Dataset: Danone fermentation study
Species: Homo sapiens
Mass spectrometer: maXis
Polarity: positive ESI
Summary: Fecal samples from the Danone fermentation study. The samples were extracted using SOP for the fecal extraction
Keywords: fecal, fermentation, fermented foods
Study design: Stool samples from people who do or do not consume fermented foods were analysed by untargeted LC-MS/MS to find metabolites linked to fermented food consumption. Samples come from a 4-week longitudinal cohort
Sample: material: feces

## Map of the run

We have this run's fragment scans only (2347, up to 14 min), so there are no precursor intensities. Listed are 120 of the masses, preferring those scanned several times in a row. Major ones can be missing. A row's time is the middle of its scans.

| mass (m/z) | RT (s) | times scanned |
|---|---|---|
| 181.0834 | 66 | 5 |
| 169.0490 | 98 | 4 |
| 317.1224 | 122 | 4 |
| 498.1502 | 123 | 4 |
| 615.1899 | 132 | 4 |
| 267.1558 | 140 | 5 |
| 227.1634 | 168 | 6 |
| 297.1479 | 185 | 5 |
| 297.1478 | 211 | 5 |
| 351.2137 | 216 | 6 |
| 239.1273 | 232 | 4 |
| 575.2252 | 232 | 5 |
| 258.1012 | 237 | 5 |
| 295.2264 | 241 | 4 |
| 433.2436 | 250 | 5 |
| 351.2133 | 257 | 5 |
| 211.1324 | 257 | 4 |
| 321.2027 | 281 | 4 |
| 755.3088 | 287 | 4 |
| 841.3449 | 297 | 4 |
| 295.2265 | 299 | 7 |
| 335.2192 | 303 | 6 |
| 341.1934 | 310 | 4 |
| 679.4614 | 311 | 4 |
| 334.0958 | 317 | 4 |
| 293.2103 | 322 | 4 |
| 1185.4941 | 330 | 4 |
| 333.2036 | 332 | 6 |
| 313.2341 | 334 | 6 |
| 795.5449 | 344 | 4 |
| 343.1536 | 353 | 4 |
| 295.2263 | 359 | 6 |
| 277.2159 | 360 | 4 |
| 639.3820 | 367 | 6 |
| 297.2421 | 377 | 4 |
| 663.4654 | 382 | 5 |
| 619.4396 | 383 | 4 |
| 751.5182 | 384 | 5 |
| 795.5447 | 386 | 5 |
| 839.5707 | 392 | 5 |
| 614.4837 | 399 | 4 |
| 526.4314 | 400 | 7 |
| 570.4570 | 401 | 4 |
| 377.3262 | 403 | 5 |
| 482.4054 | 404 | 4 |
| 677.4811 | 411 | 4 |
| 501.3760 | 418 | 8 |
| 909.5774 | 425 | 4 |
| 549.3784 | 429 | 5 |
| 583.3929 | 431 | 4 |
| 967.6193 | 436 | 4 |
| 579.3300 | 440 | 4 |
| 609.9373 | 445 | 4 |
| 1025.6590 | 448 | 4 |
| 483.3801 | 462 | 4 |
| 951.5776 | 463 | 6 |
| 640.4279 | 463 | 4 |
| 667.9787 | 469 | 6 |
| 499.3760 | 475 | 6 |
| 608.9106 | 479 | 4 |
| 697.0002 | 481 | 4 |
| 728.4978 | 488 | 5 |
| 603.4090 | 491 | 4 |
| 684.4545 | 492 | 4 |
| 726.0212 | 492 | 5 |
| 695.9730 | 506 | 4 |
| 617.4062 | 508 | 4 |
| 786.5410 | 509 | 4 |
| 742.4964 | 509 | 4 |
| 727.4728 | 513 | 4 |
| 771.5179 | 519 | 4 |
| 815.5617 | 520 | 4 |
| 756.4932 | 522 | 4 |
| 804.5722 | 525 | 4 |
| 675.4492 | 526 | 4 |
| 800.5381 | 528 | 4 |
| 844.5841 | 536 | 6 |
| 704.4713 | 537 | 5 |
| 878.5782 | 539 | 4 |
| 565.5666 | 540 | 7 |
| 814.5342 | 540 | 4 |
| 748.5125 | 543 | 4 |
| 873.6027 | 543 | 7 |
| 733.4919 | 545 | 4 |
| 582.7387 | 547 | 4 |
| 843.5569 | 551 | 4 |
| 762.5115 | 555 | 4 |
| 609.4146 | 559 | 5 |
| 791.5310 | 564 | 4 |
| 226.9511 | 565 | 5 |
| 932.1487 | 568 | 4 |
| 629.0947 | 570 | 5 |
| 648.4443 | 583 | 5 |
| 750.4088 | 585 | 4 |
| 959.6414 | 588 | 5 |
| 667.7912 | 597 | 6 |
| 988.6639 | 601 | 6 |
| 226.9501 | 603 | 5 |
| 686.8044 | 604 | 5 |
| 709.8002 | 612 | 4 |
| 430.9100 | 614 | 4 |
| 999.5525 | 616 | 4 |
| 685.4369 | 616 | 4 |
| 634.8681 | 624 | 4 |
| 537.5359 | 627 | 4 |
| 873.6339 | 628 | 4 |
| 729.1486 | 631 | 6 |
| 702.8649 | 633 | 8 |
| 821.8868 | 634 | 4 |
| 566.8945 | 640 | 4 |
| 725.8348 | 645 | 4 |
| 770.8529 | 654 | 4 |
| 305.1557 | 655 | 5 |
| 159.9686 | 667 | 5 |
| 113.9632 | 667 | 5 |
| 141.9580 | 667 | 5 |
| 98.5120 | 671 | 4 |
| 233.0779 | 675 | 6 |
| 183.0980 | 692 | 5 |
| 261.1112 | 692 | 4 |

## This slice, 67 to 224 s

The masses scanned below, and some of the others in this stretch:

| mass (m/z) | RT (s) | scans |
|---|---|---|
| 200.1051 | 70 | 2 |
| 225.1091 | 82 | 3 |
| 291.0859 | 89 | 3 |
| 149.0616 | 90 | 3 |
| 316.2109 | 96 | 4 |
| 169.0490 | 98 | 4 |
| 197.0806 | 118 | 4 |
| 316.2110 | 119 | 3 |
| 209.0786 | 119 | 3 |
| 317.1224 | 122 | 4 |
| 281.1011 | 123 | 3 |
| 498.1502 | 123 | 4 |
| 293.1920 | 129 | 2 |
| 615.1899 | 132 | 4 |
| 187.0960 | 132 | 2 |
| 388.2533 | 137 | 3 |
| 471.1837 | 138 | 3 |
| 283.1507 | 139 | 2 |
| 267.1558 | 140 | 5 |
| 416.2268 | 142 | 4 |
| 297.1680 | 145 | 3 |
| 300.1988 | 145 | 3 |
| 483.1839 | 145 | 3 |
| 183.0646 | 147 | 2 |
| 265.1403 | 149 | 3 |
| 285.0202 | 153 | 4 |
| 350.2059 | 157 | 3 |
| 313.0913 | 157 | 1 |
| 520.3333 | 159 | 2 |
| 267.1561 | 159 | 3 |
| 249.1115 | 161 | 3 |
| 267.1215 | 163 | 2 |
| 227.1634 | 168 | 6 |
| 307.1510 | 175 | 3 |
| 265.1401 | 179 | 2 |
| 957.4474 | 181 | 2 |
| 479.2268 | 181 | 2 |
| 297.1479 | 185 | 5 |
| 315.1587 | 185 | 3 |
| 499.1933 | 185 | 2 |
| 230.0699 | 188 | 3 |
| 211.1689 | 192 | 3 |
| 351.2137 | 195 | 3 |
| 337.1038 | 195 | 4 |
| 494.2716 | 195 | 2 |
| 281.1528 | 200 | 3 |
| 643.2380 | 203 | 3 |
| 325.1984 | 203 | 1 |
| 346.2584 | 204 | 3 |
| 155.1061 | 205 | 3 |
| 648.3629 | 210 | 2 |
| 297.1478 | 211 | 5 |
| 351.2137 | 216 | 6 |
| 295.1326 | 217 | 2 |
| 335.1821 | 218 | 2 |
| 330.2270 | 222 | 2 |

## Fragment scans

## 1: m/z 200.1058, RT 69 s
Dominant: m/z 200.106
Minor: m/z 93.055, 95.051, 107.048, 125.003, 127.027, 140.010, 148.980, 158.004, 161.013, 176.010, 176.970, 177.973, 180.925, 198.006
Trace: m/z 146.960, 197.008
Best ion formula, uncertain: C13H14NO+. This scan alone may not settle the call.

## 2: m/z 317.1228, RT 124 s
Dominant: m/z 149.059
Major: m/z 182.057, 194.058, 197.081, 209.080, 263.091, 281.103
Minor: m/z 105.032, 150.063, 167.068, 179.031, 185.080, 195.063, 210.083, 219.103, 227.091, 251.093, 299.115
Ion formula C14H21O8+; adduct and structure open.
Peak assignments: 149.059 = C9H9O2+ loss of C5H12O6; 182.057 = C9H10O4+•; 185.080 = C9H13O4+ loss of C5H8O4; 194.058 = C10H10O4+•; 197.081 = C10H13O4+ loss of C4H8O4; 209.080 = C11H13O4+ loss of C3H8O4; 227.091 = C11H15O5+ loss of C3H6O3; 263.091 = C14H15O5+ loss of 3 H2O; 281.103 = C14H17O6+ loss of 2 H2O

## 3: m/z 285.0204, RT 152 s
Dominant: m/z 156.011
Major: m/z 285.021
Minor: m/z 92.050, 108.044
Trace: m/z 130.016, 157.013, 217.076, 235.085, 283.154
C10H9ClN4O2S, seen as [M+H]+. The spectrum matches Sulfachloropyridazine, Nc1ccc(S(=O)(=O)Nc2ccc(Cl)nn2)cc1 (MSI level 2). Ambiguous: Sulfaclozine (Nc1ccc(S(=O)(=O)Nc2cncc(Cl)n2)cc1) fits too. (Benzenoids / Benzene and substituted derivatives).
Peak assignments: 92.050 = C6H6N+ loss of C4H4ClN3O2S; 108.044 = C6H6NO+ loss of C4H4ClN3OS; 130.016 = C4H5ClN3+ loss of C6H5NO2S; 156.011 = C6H6NO2S+ loss of C4H4ClN3; 285.021 = C10H10ClN4O2S+ precursor

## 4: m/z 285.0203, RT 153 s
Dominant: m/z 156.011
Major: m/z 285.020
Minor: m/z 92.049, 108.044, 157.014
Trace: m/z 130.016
C10H9ClN4O2S, seen as [M+H]+; assigned to Sulfachloropyridazine, Nc1ccc(S(=O)(=O)Nc2ccc(Cl)nn2)cc1. Likely class: Benzene and substituted derivatives.
Structure candidates for C10H9ClN4O2S [M+H]+, most likely first: Sulfachloropyridazine, Nc1ccc(S(=O)(=O)Nc2ccc(Cl)nn2)cc1, p=91%; Sulfaclozine, Nc1ccc(S(=O)(=O)Nc2cncc(Cl)n2)cc1, p=4%; something else, p=5%
Peak assignments: 92.049 = C6H6N+ (piece *c1ccc(N)cc1); 108.044 = C6H6NO+ loss of C4H4ClN3OS; 156.011 = C6H6NO2S+ (piece *S(=O)(=O)c1ccc(N)cc1); 285.020 = C10H10ClN4O2S+ precursor

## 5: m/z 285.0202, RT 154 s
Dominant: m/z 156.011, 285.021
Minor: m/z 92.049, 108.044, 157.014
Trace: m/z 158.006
Neutral formula C10H9ClN4O2S ([M+H]+); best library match Sulfachloropyridazine, SMILES Nc1ccc(S(=O)(=O)Nc2ccc(Cl)nn2)cc1. Could also be Sulfaclozine (Nc1ccc(S(=O)(=O)Nc2cncc(Cl)n2)cc1).
Peak assignments: 92.049 = C6H6N+ loss of C4H4ClN3O2S; 108.044 = C6H6NO+ loss of C4H4ClN3OS; 156.011 = C6H6NO2S+ loss of C4H4ClN3; 285.021 = C10H10ClN4O2S+ precursor

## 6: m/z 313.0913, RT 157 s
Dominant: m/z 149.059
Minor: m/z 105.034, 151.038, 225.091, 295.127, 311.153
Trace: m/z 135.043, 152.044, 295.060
Best ion formula, uncertain: C14H17O8+.
Peak assignments: 149.059 = C9H9O2+ loss of C5H8O6; 151.038 = C8H7O3+ loss of C6H10O5

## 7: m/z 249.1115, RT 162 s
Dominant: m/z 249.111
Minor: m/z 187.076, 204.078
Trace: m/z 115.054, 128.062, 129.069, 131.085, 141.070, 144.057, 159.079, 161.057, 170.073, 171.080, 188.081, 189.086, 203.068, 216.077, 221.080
Ion formula C14H17O4+; adduct and structure open.
Peak assignments: 115.054 = C9H7+ loss of C5H10O4; 128.062 = C10H8+•; 129.069 = C10H9+ loss of C4H8O4; 131.085 = C10H11+ loss of C4H6O4; 141.070 = C11H9+ loss of C3H8O4; 144.057 = C10H8O+•; 159.079 = C11H11O+ loss of C3H6O3; 170.073 = C12H10O+•; 171.080 = C12H11O+ loss of C2H6O3; 187.076 = C12H11O2+ loss of C2H6O2; 203.068 = C12H11O3+ loss of C2H6O; 204.078 = C12H12O3+•; 216.077 = C13H12O3+•; 221.080 = C12H13O4+ loss of C2H4; 249.111 = C14H17O4+ precursor

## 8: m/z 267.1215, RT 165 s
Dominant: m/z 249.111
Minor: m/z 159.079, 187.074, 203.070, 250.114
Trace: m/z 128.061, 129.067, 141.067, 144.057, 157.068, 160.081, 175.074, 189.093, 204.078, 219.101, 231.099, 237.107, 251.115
Ion C14H19O5+, likely [M+H]+ of C14H18O5; structure open.
Peak assignments: 159.079 = C11H11O+ loss of C3H8O4; 187.074 = C12H11O2+; 203.070 = C12H11O3+; 249.111 = C14H17O4+ loss of H2O

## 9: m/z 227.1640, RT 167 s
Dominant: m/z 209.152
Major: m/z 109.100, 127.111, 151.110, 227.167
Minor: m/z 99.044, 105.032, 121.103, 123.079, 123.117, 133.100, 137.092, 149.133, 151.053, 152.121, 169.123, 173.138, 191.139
Ion formula C13H23O3+; adduct and structure open.
Peak assignments: 99.044 = C5H7O2+ loss of C8H16O; 109.100 = C8H13+ loss of C5H10O3; 123.117 = C9H15+ loss of C4H8O3; 127.111 = C8H15O+ loss of C5H8O2; 133.100 = C10H13+; 149.133 = C11H17+ loss of C2H6O3; 169.123 = C10H17O2+ loss of C3H6O; 209.152 = C13H21O2+ loss of H2O

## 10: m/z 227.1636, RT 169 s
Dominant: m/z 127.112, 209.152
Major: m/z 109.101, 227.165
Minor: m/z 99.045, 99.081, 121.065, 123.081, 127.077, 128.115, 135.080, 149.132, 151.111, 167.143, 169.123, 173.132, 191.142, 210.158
Ion formula C13H23O3+; adduct and structure open.
Peak assignments: 99.045 = C5H7O2+ loss of C8H16O; 99.081 = C6H11O+ loss of C7H12O2; 109.101 = C8H13+ loss of C5H10O3; 121.065 = C8H9O+; 123.081 = C8H11O+ loss of C5H12O2; 127.112 = C8H15O+ loss of C5H8O2; 149.132 = C11H17+ loss of C2H6O3; 151.111 = C10H15O+ loss of C3H8O2; 167.143 = C11H19O+ loss of C2H4O2; 173.132 = C13H17+ loss of 3 H2O; 191.142 = C13H19O+ loss of 2 H2O; 209.152 = C13H21O2+ loss of H2O; 227.165 = C13H23O3+ precursor

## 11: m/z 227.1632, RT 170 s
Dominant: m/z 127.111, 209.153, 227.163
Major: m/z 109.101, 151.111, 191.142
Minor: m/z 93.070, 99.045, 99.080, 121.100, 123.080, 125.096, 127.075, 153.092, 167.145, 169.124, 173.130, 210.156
Ion C13H23O3+, likely [M+H]+ of C13H22O3; structure open.
Structure candidates for C13H22O3 [M+H]+, most likely first: 6,6-dimethyl-2,5,10-undecanetrione, CC(=O)CCCC(C)(C)C(=O)CCC(C)=O, p=19%; something else, p=81%
Peak assignments: 93.070 = C7H9+ loss of C6H14O3; 99.045 = C5H7O2+ loss of C8H16O; 99.080 = C6H11O+ loss of C7H12O2; 109.101 = C8H13+ loss of C5H10O3; 121.100 = C9H13+ loss of C4H10O3; 123.080 = C8H11O+ loss of C5H12O2; 125.096 = C8H13O+ loss of C5H10O2; 127.075 = C7H11O2+ loss of C6H12O; 127.111 = C8H15O+ loss of C5H8O2; 151.111 = C10H15O+ loss of C3H8O2; 191.142 = C13H19O+ loss of 2 H2O; 209.153 = C13H21O2+ loss of H2O; 227.163 = C13H23O3+ precursor

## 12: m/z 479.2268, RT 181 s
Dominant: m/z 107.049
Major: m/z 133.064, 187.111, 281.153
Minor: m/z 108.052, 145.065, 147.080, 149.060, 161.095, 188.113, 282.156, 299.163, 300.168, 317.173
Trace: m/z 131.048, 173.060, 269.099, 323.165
[M+H]+ of C25H34O9; a weak lead is OCC1OC(OC(CCc2ccc(O)cc2)CC(O)CCc2ccc(O)cc2)C(O)C(O)C1O or something close to it. Likely class: Diarylheptanoids.
Structure candidates for C25H34O9 [M+H]+, most likely first: OCC1OC(OC(CCc2ccc(O)cc2)CC(O)CCc2ccc(O)cc2)C(O)C(O)C1O, p=32%; OCC1OC(OC(CCc2ccc(O)cc2)C(O)CCCc2ccc(O)cc2)C(O)C(O)C1O, p=4%; something else, p=64%
Peak assignments: 107.049 = C7H7O+; 131.048 = C9H7O+; 133.064 = C9H9O+; 145.065 = C10H9O+; 147.080 = C10H11O+; 149.060 = C9H9O2+; 173.060 = C11H9O2+; 187.111 = C13H15O+; 281.153 = C19H21O2+ loss of C6H14O7; 299.163 = C19H23O3+ loss of C6H12O6; 317.173 = C19H25O4+ loss of C6H10O5

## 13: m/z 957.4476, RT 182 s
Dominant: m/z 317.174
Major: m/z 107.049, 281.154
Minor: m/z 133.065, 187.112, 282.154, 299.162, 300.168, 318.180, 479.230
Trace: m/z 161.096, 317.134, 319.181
Comes out with scan 12, and together they fit one molecule, C25H34O9, as [M+H]+ there and [2M+H]+ here. The ion is then C50H69O18+.
Peak assignments: 107.049 = C7H7O+; 133.065 = C9H9O+; 161.096 = C11H13O+; 187.112 = C13H15O+; 281.154 = C19H21O2+; 299.162 = C19H23O3+; 317.174 = C19H25O4+; 479.230 = C18H39O14+

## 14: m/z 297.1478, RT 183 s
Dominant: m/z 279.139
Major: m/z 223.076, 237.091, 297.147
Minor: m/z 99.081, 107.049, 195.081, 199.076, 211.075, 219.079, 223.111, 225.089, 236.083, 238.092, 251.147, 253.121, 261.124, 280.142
Ion formula C19H21O3+; adduct and structure open.
Peak assignments: 99.081 = C6H11O+ loss of C13H10O2; 107.049 = C7H7O+ loss of C12H14O2; 211.075 = C14H11O2+ loss of C5H10O; 219.079 = C16H11O+; 223.076 = C15H11O2+ loss of C4H10O; 223.111 = C16H15O+ loss of C3H6O2; 225.089 = C15H13O2+ loss of C4H8O; 237.091 = C16H13O2+ loss of C3H8O; 253.121 = C17H17O2+ loss of C2H4O; 279.139 = C19H19O2+ loss of H2O; 297.147 = C19H21O3+ precursor

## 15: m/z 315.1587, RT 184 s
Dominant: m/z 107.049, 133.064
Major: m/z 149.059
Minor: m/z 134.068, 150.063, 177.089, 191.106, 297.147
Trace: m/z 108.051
Tentative: Platyphyllonol (C19H22O4, [M+H]+), O=C(CCc1ccc(O)cc1)CC(O)CCc1ccc(O)cc1, or a close isomer. Could also be 1-(3,4-dihydroxyphenyl)-7-(4-hydroxyphenyl)heptan-3-one (O=C(CCCCc1ccc(O)cc1)CCc1ccc(O)c(O)c1).
Peak assignments: 107.049 = C7H7O+; 133.064 = C9H9O+ loss of C10H14O3

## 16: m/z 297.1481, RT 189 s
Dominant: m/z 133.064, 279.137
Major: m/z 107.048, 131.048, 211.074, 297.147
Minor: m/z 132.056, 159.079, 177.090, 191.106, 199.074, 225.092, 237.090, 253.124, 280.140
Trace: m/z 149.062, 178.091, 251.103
Ion formula C19H21O3+; adduct and structure open.
Peak assignments: 107.048 = C7H7O+ loss of C12H14O2; 131.048 = C9H7O+ loss of C10H14O2; 132.056 = C9H8O+•; 133.064 = C9H9O+ loss of C10H12O2; 159.079 = C11H11O+ loss of C8H10O2; 177.090 = C11H13O2+ loss of C8H8O; 191.106 = C12H15O2+ loss of C7H6O; 199.074 = C13H11O2+ loss of C6H10O; 211.074 = C14H11O2+ loss of C5H10O; 225.092 = C15H13O2+ loss of C4H8O; 237.090 = C16H13O2+ loss of C3H8O; 279.137 = C19H19O2+ loss of H2O; 297.147 = C19H21O3+ precursor

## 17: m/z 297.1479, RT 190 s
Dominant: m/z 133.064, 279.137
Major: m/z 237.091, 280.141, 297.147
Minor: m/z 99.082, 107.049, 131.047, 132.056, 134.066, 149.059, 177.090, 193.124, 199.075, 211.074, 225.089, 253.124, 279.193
Ion formula C19H21O3+; adduct and structure open.
Peak assignments: 107.049 = C7H7O+ loss of C12H14O2; 132.056 = C9H8O+•; 133.064 = C9H9O+ loss of C10H12O2; 149.059 = C9H9O2+ loss of C10H12O; 177.090 = C11H13O2+ loss of C8H8O; 199.075 = C13H11O2+ loss of C6H10O; 211.074 = C14H11O2+ loss of C5H10O; 237.091 = C16H13O2+ loss of C3H8O; 279.137 = C19H19O2+ loss of H2O; 297.147 = C19H21O3+ precursor

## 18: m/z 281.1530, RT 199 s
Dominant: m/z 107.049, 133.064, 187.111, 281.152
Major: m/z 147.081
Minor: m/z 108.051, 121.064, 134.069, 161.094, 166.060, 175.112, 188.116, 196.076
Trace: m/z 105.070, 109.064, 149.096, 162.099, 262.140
Ion formula C19H21O2+; adduct and structure open.
Peak assignments: 107.049 = C7H7O+ loss of C12H14O; 121.064 = C8H9O+ loss of C11H12O; 133.064 = C9H9O+ loss of C10H12O; 175.112 = C12H15O+ loss of C7H6O; 187.111 = C13H15O+ loss of C6H6O; 281.152 = C19H21O2+ precursor

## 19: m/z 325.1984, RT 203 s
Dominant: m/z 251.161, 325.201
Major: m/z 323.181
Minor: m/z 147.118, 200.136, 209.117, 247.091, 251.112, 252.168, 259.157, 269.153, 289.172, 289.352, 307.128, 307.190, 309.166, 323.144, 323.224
Formula: undetermined. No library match.

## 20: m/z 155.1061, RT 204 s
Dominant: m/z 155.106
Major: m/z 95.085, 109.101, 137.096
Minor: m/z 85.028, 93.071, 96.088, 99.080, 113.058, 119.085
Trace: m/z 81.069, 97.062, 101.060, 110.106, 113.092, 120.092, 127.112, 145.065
Ion formula C9H15O2+; adduct and structure open.
Peak assignments: 81.069 = C6H9+ loss of C3H6O2; 85.028 = C4H5O2+ loss of C5H10; 95.085 = C7H11+ loss of C2H4O2; 99.080 = C6H11O+ loss of C3H4O; 109.101 = C8H13+ loss of CH2O2; 119.085 = C9H11+ loss of 2 H2O; 127.112 = C8H15O+ loss of CO; 137.096 = C9H13O+ loss of H2O; 155.106 = C9H15O2+ precursor

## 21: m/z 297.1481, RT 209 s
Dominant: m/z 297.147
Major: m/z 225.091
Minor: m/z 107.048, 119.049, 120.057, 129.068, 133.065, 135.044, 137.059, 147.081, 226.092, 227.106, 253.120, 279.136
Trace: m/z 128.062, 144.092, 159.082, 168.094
Ion formula C19H21O3+; adduct and structure open.
Peak assignments: 107.048 = C7H7O+ loss of C12H14O2; 119.049 = C8H7O+ loss of C11H14O2; 120.057 = C8H8O+•; 133.065 = C9H9O+ loss of C10H12O2; 135.044 = C8H7O2+ loss of C11H14O; 137.059 = C8H9O2+ loss of C11H12O; 144.092 = C11H12+•; 225.091 = C15H13O2+ loss of C4H8O; 227.106 = C15H15O2+ loss of C4H6O; 253.120 = C17H17O2+ loss of C2H4O; 279.136 = C19H19O2+ loss of H2O; 297.147 = C19H21O3+ precursor

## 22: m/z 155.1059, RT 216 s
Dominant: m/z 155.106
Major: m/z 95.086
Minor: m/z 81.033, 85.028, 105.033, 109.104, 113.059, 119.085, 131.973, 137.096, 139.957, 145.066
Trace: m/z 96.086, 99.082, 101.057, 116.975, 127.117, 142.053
Ion formula C9H15O2+; adduct and structure open.
Structure candidates for C9H14O2 [M+H]+, most likely first: Octahydrocoumarin, trans-(-)-, O=C1CCC2CCCCC2O1, p=14%; 6-ethenyl-5,6-dimethyloxan-2-one, C=CC1(C)OC(=O)CCC1C, p=7%; Boschnialactone, CC1CCC2CC(=O)OCC12, p=7%; something else, p=72%
Peak assignments: 81.033 = C5H5O+ loss of C4H10O; 85.028 = C4H5O2+ loss of C5H10; 95.086 = C7H11+ loss of C2H4O2; 113.059 = C6H9O2+ loss of C3H6; 119.085 = C9H11+ loss of 2 H2O; 137.096 = C9H13O+ loss of H2O; 155.106 = C9H15O2+ precursor

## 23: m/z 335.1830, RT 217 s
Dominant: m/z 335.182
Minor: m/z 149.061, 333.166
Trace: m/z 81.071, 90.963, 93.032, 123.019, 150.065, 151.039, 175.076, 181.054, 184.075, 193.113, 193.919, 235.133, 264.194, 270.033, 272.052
Formula: undetermined. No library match.

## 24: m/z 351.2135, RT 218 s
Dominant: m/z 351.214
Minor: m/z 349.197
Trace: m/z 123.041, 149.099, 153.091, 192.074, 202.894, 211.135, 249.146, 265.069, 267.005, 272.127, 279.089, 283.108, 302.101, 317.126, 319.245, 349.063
Best ion formula, uncertain: C18H32NaO5+.

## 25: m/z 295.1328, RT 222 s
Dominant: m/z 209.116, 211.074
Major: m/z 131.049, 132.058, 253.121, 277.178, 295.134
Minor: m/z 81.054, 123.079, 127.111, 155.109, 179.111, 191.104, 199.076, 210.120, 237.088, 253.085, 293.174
Ion formula C19H19O3+; adduct and structure open. This scan alone may not settle the call.

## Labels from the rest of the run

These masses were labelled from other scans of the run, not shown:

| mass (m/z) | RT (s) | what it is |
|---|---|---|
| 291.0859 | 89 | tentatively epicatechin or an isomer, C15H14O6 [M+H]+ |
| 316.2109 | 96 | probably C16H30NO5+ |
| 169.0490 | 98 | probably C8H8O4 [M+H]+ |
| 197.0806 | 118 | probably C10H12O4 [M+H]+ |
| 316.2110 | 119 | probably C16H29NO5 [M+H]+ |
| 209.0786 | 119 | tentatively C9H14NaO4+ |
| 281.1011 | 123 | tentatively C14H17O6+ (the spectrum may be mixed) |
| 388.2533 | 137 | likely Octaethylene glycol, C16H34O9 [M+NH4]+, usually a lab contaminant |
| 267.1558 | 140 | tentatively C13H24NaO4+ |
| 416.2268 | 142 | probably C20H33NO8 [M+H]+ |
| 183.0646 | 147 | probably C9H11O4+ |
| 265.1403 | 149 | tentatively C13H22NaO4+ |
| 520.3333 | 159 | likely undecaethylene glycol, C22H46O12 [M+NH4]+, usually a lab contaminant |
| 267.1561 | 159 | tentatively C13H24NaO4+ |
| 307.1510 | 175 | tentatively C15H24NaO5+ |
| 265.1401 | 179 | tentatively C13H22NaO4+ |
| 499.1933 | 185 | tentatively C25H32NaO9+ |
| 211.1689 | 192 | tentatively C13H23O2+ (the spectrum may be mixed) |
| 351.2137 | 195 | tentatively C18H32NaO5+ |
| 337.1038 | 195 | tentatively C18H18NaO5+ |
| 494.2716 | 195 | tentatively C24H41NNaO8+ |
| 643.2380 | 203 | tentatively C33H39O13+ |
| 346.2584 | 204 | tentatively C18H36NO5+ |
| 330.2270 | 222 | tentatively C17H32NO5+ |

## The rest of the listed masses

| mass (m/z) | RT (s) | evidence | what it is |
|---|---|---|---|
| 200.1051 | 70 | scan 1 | tentatively C13H14NO+ |
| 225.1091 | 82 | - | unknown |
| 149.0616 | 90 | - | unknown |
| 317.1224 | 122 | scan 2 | C14H21O8+ |
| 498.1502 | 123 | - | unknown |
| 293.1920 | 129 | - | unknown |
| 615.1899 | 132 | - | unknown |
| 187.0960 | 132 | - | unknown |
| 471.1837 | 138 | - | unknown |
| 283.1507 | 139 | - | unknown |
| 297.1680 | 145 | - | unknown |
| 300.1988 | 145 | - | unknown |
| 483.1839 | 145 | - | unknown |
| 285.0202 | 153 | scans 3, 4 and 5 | putatively Sulfachloropyridazine or an isomer, C10H9ClN4O2S [M+H]+, often an added standard |
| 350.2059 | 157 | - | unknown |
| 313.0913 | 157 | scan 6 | tentatively C14H17O8+ |
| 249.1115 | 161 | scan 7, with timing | probably [M+H-H2O]+ of the molecule that gives 267.1215 (C14H18O5) |
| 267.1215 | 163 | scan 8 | probably C14H18O5 [M+H]+ |
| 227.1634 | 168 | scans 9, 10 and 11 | probably C13H22O3 [M+H]+ |
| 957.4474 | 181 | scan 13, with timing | probably [2M+H]+ of the molecule that gives 479.2268 (C25H34O9) |
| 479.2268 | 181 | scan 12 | tentatively OCC1OC(OC(CCc2ccc(O)cc2)CC(O)CCc2ccc(O)cc2)C(O)C(O)C1O or an isomer, C25H34O9 [M+H]+ |
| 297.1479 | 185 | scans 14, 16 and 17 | C19H21O3+ |
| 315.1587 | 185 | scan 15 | tentatively Platyphyllonol or an isomer, C19H22O4 [M+H]+ |
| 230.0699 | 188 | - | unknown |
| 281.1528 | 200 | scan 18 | C19H21O2+ |
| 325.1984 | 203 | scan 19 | unknown |
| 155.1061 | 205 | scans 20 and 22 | C9H15O2+ |
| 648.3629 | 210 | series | probably a PEG-type polymer or detergent, one of a series with steps of C2H4O |
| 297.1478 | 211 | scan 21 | C19H21O3+ |
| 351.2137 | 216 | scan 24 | tentatively C18H32NaO5+ |
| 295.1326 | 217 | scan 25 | probably C19H19O3+ |
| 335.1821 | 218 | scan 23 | unknown |

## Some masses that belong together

- At 163 s, 2 masses probably come from one molecule, C14H18O5: 267.1215 [M+H]+ and 249.1115 [M+H-H2O]+.
- At 181 s, 2 masses probably come from one molecule, tentatively OCC1OC(OC(CCc2ccc(O)cc2)CC(O)CCc2ccc(O)cc2)C(O)C(O)C1O or an isomer (C25H34O9): 479.2268 [M+H]+ and 957.4474 [2M+H]+.